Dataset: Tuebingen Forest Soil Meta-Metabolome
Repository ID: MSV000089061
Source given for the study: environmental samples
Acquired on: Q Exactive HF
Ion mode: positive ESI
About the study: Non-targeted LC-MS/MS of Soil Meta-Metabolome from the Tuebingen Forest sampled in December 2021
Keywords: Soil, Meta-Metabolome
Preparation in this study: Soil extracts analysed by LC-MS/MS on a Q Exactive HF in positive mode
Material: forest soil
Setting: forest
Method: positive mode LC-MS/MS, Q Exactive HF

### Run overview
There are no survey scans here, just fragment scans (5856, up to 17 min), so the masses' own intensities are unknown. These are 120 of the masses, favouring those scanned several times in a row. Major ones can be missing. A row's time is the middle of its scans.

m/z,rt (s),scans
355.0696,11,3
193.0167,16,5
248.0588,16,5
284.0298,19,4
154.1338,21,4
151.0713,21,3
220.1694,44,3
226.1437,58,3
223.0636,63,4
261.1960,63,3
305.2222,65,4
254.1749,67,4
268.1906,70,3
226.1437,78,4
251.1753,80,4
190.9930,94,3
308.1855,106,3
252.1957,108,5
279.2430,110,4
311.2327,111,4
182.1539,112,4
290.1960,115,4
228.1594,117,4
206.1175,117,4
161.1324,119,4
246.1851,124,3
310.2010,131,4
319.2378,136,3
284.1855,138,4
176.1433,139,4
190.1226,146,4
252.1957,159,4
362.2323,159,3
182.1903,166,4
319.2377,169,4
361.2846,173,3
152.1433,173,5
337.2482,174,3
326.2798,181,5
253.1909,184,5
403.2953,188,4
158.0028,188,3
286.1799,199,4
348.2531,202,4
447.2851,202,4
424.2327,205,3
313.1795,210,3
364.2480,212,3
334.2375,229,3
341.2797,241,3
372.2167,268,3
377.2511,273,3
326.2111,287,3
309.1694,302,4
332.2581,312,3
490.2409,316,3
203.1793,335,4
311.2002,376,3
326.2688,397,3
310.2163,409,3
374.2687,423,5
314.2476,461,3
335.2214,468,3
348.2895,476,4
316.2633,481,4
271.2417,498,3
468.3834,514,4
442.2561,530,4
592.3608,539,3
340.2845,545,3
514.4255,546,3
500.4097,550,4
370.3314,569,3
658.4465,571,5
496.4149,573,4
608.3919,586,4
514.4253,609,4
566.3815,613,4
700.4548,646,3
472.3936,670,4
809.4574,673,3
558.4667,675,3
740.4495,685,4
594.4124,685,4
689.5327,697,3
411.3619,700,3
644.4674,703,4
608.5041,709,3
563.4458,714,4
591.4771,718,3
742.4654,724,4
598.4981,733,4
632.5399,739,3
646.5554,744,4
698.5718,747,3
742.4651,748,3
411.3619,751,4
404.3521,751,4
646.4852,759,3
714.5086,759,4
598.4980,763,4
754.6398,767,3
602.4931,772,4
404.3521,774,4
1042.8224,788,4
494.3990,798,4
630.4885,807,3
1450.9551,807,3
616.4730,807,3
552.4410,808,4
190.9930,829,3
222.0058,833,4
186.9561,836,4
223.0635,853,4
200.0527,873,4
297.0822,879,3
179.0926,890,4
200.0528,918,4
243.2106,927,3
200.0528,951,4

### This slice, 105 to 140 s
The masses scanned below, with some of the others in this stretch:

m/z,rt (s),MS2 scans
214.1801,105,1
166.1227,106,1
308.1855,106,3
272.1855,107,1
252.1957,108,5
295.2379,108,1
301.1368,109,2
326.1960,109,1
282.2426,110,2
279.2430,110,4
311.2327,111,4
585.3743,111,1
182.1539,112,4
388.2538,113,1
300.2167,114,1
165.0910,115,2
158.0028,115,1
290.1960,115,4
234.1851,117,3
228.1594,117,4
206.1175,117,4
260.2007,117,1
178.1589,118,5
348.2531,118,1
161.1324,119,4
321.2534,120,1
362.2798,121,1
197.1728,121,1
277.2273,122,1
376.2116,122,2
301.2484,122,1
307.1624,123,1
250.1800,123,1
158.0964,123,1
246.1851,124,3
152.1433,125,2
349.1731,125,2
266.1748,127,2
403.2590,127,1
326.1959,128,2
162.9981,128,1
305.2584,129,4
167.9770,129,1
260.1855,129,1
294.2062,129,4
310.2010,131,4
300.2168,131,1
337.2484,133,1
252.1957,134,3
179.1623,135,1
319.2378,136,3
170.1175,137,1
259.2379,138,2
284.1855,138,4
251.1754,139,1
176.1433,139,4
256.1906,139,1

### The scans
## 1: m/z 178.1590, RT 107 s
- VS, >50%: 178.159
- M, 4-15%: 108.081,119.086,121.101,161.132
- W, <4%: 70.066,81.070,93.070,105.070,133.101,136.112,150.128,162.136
Composition C12H20N+; not identified further. Estimated probability 0.99.
Peak formulas, by exact mass: m/z 70.066 C4H8N+; m/z 81.070 C6H9+ (loss of C6H11N); m/z 93.070 C7H9+ (loss of C5H11N); m/z 105.070 C8H9+ (loss of C4H11N); m/z 108.081 C7H10N+ (loss of C5H10); m/z 119.086 C9H11+ (loss of C3H9N); m/z 136.112 C9H14N+ (loss of C3H6); m/z 150.128 C10H16N+ (loss of C2H4); m/z 178.159 precursor

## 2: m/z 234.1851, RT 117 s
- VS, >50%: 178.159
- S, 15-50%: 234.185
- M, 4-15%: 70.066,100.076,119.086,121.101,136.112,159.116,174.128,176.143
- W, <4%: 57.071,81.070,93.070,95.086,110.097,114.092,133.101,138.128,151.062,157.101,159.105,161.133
Likely formula C15H23NO ([M+H]+, ion C15H24NO+). Estimated probability 0.79.
Peak formulas, by exact mass: m/z 70.066 C4H8N+; m/z 100.076 C5H10NO+; m/z 119.086 C9H11+; m/z 136.112 C9H14N+ (loss of C6H10O); m/z 174.128 C12H16N+ (loss of C3H8O); m/z 176.143 C12H18N+ (loss of C3H6O); m/z 178.159 C12H20N+ (loss of C3H4O); m/z 234.185 precursor

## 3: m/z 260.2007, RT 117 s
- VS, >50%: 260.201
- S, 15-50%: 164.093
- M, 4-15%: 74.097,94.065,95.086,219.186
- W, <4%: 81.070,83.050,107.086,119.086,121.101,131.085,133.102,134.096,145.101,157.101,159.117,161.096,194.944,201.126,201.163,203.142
Best ion formula, uncertain: C17H26NO+. Estimated probability 0.60.
Peak formulas, by exact mass: m/z 74.097 C4H12N+; m/z 81.070 C6H9+; m/z 83.050 C5H7O+; m/z 94.065 C6H8N+; m/z 95.086 C7H11+; m/z 107.086 C8H11+; m/z 119.086 C9H11+; m/z 134.096 C9H12N+; m/z 161.096 C11H13O+ (loss of C6H13N); m/z 201.163 C15H21+ (loss of C2H5NO); m/z 203.142 C14H19O+ (loss of C3H7N); m/z 260.201 precursor

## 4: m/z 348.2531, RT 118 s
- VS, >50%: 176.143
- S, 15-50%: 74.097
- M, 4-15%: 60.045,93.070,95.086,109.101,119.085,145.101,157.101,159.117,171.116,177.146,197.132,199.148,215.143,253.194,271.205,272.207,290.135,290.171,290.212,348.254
Composition C21H34NO3+; not identified further. Estimated probability 1.00.
Peak formulas, by exact mass: m/z 60.045 C2H6NO+; m/z 74.097 C4H12N+; m/z 93.070 C7H9+; m/z 95.086 C7H11+; m/z 109.101 C8H13+; m/z 119.085 C9H11+; m/z 176.143 C12H18N+; m/z 199.148 C15H19+; m/z 215.143 C15H19O+; m/z 290.212 C18H28NO2+ (loss of C3H6O); m/z 348.254 precursor

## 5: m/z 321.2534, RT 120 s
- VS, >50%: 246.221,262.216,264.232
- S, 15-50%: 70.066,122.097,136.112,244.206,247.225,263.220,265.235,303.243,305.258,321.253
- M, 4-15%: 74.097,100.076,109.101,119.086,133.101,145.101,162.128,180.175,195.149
Best ion formula, uncertain: C19H33N2O2+. Estimated probability 0.65.
Peak formulas, by exact mass: m/z 70.066 C4H8N+; m/z 74.097 C4H12N+; m/z 100.076 C5H10NO+; m/z 109.101 C8H13+; m/z 119.086 C9H11+; m/z 122.097 C8H12N+; m/z 136.112 C9H14N+; m/z 162.128 C11H16N+; m/z 180.175 C12H22N+; m/z 195.149 C11H19N2O+; m/z 244.206 C17H26N+ (loss of C2H7NO2); m/z 246.221 C17H28N+ (loss of C2H5NO2); m/z 262.216 C17H28NO+ (loss of C2H5NO); m/z 264.232 C17H30NO+ (loss of C2H3NO); m/z 303.243 C19H31N2O+ (loss of H2O); m/z 321.253 precursor

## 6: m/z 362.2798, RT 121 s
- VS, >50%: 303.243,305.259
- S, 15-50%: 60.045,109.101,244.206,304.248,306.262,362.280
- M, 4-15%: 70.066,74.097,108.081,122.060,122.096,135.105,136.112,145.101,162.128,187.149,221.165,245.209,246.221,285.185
Low-mass fragments fit 162.128 C11H16N+, 136.112 C9H14N+, 122.096 C8H12N+, 122.060 C7H8NO+, 109.101 C8H13+, 108.081 C7H10N+. Candidate ion formulas, none certain: C21H36N3O2+ 0.44. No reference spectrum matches.

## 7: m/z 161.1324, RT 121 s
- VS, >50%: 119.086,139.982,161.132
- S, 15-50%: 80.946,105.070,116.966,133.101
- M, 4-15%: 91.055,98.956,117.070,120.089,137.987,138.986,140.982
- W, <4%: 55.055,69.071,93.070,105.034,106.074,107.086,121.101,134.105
Composition C12H17+; not identified further. Estimated probability 0.93.
Peak formulas, by exact mass: m/z 91.055 C7H7+ (loss of C5H10); m/z 105.070 C8H9+ (loss of C4H8); m/z 117.070 C9H9+ (loss of C3H8); m/z 119.086 C9H11+ (loss of C3H6)

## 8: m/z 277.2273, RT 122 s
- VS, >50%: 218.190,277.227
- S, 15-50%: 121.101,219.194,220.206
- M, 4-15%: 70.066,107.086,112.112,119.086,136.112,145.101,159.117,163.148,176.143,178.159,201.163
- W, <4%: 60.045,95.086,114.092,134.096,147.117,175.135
Best ion formula, uncertain: C17H29N2O+. Estimated probability 0.62.
Peak formulas, by exact mass: m/z 70.066 C4H8N+; m/z 107.086 C8H11+; m/z 112.112 C7H14N+; m/z 119.086 C9H11+; m/z 136.112 C9H14N+; m/z 163.148 C12H19+; m/z 176.143 C12H18N+; m/z 178.159 C12H20N+ (loss of C5H9NO); m/z 201.163 C15H21+ (loss of C2H8N2O); m/z 218.190 C15H24N+ (loss of C2H5NO); m/z 220.206 C15H26N+ (loss of C2H3NO); m/z 277.227 precursor

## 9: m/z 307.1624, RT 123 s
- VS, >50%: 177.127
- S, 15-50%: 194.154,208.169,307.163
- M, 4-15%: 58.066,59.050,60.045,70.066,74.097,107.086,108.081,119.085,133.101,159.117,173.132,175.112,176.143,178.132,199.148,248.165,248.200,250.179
Low-mass fragments fit 119.085 C9H11+, 108.081 C7H10N+, 107.086 C8H11+, 74.097 C4H12N+. Formula: undetermined. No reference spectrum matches.

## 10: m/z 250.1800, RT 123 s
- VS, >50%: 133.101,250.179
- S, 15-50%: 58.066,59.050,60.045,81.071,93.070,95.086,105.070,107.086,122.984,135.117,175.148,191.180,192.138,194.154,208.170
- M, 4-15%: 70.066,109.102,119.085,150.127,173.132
Composition C15H24NO2+; not identified further. Estimated probability 0.98.
Peak formulas, by exact mass: m/z 58.066 C3H8N+; m/z 59.050 C3H7O+; m/z 60.045 C2H6NO+; m/z 70.066 C4H8N+; m/z 81.071 C6H9+; m/z 93.070 C7H9+; m/z 95.086 C7H11+; m/z 105.070 C8H9+; m/z 107.086 C8H11+; m/z 109.102 C8H13+; m/z 119.085 C9H11+; m/z 150.127 C10H16N+; m/z 175.148 C13H19+ (loss of C2H5NO2); m/z 191.180 C14H23+ (loss of CHNO2); m/z 192.138 C12H18NO+ (loss of C3H6O); m/z 194.154 C12H20NO+ (loss of C3H4O); m/z 208.170 C13H22NO+ (loss of C2H2O); m/z 250.179 precursor

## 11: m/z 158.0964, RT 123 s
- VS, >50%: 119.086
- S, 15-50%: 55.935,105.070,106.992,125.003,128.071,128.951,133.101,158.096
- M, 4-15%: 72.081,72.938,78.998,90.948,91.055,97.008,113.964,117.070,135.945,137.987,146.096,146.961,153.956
Best ion formula, uncertain: C11H12N+. Much of the strong signal is not assigned to this ion.

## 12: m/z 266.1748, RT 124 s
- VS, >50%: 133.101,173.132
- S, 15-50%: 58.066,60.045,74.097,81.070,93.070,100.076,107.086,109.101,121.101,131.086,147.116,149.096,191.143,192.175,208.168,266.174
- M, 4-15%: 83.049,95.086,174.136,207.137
Composition C15H24NO3+; not identified further. Estimated probability 1.00.
Peak formulas, by exact mass: m/z 81.070 C6H9+; m/z 83.049 C5H7O+; m/z 93.070 C7H9+; m/z 95.086 C7H11+; m/z 107.086 C8H11+; m/z 109.101 C8H13+; m/z 149.096 C10H13O+; m/z 191.143 C13H19O+ (loss of C2H5NO2); m/z 192.175 C13H22N+ (loss of C2H2O3); m/z 207.137 C13H19O2+ (loss of C2H5NO); m/z 266.174 precursor

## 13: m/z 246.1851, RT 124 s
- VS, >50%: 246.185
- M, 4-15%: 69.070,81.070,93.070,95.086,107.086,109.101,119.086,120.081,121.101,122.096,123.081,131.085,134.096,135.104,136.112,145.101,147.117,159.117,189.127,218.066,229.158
Best ion formula, uncertain: C16H24NO+. Estimated probability 0.87.
Peak formulas, by exact mass: m/z 69.070 C5H9+; m/z 81.070 C6H9+; m/z 93.070 C7H9+; m/z 95.086 C7H11+; m/z 107.086 C8H11+; m/z 109.101 C8H13+; m/z 119.086 C9H11+; m/z 120.081 C8H10N+; m/z 122.096 C8H12N+; m/z 123.081 C8H11O+; m/z 134.096 C9H12N+; m/z 135.104 C9H13N+•; m/z 136.112 C9H14N+; m/z 189.127 C13H17O+ (loss of C3H7N); m/z 229.158 C16H21O+ (loss of NH3); m/z 246.185 precursor

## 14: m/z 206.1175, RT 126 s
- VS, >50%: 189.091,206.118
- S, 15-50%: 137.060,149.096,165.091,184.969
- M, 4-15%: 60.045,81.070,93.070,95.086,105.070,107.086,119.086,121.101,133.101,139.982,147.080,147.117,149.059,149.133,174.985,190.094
Composition C12H16NO2+; not identified further. Estimated probability 0.96.
Peak formulas, by exact mass: m/z 60.045 C2H6NO+; m/z 81.070 C6H9+; m/z 93.070 C7H9+; m/z 95.086 C7H11+; m/z 105.070 C8H9+; m/z 107.086 C8H11+ (loss of C4H5NO2); m/z 119.086 C9H11+ (loss of C3H5NO2); m/z 137.060 C8H9O2+ (loss of C4H7N); m/z 147.080 C10H11O+ (loss of C2H5NO); m/z 149.059 C9H9O2+ (loss of C3H7N); m/z 149.096 C10H13O+ (loss of C2H3NO); m/z 165.091 C10H13O2+ (loss of C2H3N); m/z 189.091 C12H13O2+ (loss of NH3); m/z 206.118 precursor

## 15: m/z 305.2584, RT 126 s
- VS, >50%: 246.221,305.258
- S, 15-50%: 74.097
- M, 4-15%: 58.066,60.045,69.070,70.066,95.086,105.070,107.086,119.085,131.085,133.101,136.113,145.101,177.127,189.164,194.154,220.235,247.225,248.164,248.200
Best ion formula, uncertain: C19H33N2O+. Estimated probability 0.83.
Peak formulas, by exact mass: m/z 58.066 C3H8N+; m/z 60.045 C2H6NO+; m/z 69.070 C5H9+; m/z 70.066 C4H8N+; m/z 74.097 C4H12N+; m/z 95.086 C7H11+; m/z 105.070 C8H9+; m/z 107.086 C8H11+; m/z 119.085 C9H11+; m/z 136.113 C9H14N+; m/z 177.127 C12H17O+; m/z 189.164 C14H21+; m/z 194.154 C12H20NO+; m/z 246.221 C17H28N+ (loss of C2H5NO); m/z 248.200 C16H26NO+ (loss of C3H7N); m/z 305.258 precursor

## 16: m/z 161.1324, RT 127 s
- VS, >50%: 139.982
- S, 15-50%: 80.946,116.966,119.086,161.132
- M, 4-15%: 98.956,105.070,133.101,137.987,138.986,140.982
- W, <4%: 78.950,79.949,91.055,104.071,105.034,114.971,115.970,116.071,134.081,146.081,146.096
Composition C12H17+; not identified further. This ion alone may not settle the call. Much of the strong signal is not assigned to this ion.

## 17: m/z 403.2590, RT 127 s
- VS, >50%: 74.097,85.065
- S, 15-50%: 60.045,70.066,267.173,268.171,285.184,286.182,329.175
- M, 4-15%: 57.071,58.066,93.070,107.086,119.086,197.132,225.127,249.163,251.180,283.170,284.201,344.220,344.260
Best ion formula, uncertain: C23H35N2O4+. This ion alone may not settle the call. Estimated probability 0.67.
Peak formulas, by exact mass: m/z 57.071 C4H9+; m/z 58.066 C3H8N+; m/z 60.045 C2H6NO+; m/z 70.066 C4H8N+; m/z 74.097 C4H12N+; m/z 85.065 C5H9O+; m/z 93.070 C7H9+; m/z 107.086 C8H11+; m/z 119.086 C9H11+; m/z 197.132 C15H17+; m/z 225.127 C16H17O+; m/z 251.180 C19H23+; m/z 268.171 C18H22NO+; m/z 283.170 C19H23O2+; m/z 284.201 C19H26NO+; m/z 329.175 C20H25O4+ (loss of C3H10N2)

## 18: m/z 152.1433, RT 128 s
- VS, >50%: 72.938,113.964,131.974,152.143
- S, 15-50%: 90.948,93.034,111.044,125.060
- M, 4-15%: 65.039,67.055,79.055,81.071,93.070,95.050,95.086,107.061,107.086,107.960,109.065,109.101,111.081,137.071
Best ion formula, uncertain: C10H18N+. Much of the strong signal is not assigned to this ion.

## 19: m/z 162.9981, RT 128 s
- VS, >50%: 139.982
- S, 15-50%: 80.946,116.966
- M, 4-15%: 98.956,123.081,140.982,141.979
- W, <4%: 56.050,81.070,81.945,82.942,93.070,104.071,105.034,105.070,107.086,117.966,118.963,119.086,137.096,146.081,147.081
Reads as inorganic or metal-containing ion. Estimated probability 0.80.

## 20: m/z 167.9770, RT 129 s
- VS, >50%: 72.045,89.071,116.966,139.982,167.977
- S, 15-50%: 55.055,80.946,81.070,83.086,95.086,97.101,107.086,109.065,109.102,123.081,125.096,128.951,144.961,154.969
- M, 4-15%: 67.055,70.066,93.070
Neutral losses: CO to 139.982. Formula: undetermined. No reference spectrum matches.

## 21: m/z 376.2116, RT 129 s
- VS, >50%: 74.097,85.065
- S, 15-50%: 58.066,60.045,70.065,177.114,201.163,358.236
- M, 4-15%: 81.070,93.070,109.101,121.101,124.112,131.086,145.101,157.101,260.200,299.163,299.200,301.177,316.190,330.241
Best ion formula, uncertain: C21H30NO5+. Estimated probability 0.84.
Peak formulas, by exact mass: m/z 58.066 C3H8N+; m/z 60.045 C2H6NO+; m/z 70.065 C4H8N+; m/z 74.097 C4H12N+; m/z 81.070 C6H9+; m/z 85.065 C5H9O+; m/z 93.070 C7H9+; m/z 109.101 C8H13+; m/z 124.112 C8H14N+; m/z 299.200 C20H27O2+ (loss of CH3NO3)

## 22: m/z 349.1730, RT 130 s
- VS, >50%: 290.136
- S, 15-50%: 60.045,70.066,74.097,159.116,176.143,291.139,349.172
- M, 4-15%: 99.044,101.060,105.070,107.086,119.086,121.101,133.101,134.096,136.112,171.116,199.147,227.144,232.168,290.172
Low-mass fragments fit 136.112 C9H14N+, 134.096 C9H12N+, 119.086 C9H11+, 107.086 C8H11+, 105.070 C8H9+, 101.060 C5H9O2+, 99.044 C5H7O2+, 74.097 C4H12N+, 70.066 C4H8N+. Formula: undetermined. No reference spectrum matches.

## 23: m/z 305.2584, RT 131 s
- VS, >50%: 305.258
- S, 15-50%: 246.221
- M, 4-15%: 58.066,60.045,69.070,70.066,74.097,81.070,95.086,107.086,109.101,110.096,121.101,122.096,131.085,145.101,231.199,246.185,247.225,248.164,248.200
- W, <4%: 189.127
Best ion formula, uncertain: C19H33N2O+. Estimated probability 0.82.
Peak formulas, by exact mass: m/z 58.066 C3H8N+; m/z 60.045 C2H6NO+; m/z 69.070 C5H9+; m/z 70.066 C4H8N+; m/z 74.097 C4H12N+; m/z 81.070 C6H9+; m/z 95.086 C7H11+; m/z 107.086 C8H11+; m/z 109.101 C8H13+; m/z 110.096 C7H12N+; m/z 122.096 C8H12N+; m/z 189.127 C13H17O+; m/z 231.199 C16H25N+•; m/z 246.185 C16H24NO+ (loss of C3H9N); m/z 246.221 C17H28N+ (loss of C2H5NO); m/z 248.200 C16H26NO+ (loss of C3H7N); m/z 305.258 precursor

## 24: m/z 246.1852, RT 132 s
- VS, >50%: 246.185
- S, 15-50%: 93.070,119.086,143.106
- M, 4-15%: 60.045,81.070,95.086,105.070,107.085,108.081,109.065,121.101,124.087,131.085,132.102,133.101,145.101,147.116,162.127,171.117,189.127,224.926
Best ion formula, uncertain: C16H24NO+. Estimated probability 0.81.
Ranked candidates: 0.05 CC1=CCC(C)(C)C(C#N)CC(=O)C(C)=CCC1 as [M+H]+; 0.04 C=C1CCCC2(C)CCC(C(N=C=O)=C(C)C)C12 as [M+H]+; 0.04 Annofoline, CC1CC23C4CCCN2CCCC3C(CC4O)C1=O as [M+H-H2O]+; 0.87 none of these
Peak formulas, by exact mass: m/z 60.045 C2H6NO+; m/z 81.070 C6H9+; m/z 93.070 C7H9+; m/z 95.086 C7H11+; m/z 105.070 C8H9+; m/z 107.085 C8H11+; m/z 108.081 C7H10N+; m/z 109.065 C7H9O+; m/z 119.086 C9H11+; m/z 162.127 C11H16N+ (loss of C5H8O); m/z 189.127 C13H17O+ (loss of C3H7N); m/z 246.185 precursor

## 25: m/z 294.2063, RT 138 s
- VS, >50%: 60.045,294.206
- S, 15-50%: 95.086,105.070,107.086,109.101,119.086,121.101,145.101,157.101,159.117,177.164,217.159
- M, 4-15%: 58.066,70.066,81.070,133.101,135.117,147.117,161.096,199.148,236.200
Composition C17H28NO3+; not identified further. Estimated probability 0.98.
Peak formulas, by exact mass: m/z 58.066 C3H8N+; m/z 60.045 C2H6NO+; m/z 70.066 C4H8N+; m/z 81.070 C6H9+; m/z 95.086 C7H11+; m/z 105.070 C8H9+; m/z 107.086 C8H11+; m/z 109.101 C8H13+; m/z 119.086 C9H11+; m/z 161.096 C11H13O+; m/z 177.164 C13H21+; m/z 199.148 C15H19+; m/z 217.159 C15H21O+ (loss of C2H7NO2); m/z 236.200 C15H26NO+ (loss of C2H2O2); m/z 294.206 precursor

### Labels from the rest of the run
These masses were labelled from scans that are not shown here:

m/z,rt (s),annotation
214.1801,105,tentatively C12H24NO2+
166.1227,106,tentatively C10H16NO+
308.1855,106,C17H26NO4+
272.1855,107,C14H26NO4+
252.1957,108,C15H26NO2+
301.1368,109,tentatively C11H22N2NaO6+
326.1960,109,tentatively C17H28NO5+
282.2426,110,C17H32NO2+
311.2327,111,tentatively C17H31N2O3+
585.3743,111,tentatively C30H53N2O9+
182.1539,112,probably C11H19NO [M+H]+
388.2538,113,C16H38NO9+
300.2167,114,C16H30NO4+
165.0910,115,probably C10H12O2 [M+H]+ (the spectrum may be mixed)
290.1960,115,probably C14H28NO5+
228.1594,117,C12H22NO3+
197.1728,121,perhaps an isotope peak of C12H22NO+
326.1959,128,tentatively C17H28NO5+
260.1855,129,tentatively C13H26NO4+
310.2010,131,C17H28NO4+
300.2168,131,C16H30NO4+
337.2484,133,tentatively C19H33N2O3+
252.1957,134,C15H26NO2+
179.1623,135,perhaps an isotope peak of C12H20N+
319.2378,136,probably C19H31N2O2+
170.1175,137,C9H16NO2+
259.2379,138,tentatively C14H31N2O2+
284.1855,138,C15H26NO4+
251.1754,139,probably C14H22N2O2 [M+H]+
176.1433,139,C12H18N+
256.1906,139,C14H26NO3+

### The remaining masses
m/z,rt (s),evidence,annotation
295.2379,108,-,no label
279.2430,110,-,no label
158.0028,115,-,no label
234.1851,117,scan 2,probably C15H23NO [M+H]+
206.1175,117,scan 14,C12H16NO2+
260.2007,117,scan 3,tentatively C17H26NO+
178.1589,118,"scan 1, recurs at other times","C12H20N+ (perhaps background, or a peak's tail)"
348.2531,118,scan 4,C21H34NO3+
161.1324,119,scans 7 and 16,C12H17+
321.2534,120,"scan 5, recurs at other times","tentatively C19H33N2O2+ (perhaps background, or a peak's tail)"
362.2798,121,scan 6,no label
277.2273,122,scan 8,tentatively C17H29N2O+
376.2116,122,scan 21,tentatively C21H30NO5+
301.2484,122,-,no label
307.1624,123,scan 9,no label
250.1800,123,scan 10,C15H24NO2+
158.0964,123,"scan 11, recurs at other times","tentatively C11H12N+ (the spectrum may be mixed) (perhaps background, or a peak's tail)"
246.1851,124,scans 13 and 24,tentatively C16H24NO+
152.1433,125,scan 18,tentatively C10H18N+ (the spectrum may be mixed)
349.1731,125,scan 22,no label
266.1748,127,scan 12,C15H24NO3+
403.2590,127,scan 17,tentatively C23H35N2O4+
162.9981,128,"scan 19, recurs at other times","probably an inorganic or metal-containing ion (perhaps background, or a peak's tail)"
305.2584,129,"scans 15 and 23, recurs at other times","tentatively C19H33N2O+ (perhaps background, or a peak's tail)"
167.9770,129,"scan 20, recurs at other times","no label (perhaps background, or a peak's tail)"
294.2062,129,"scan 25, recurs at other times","C17H28NO3+ (perhaps background, or a peak's tail)"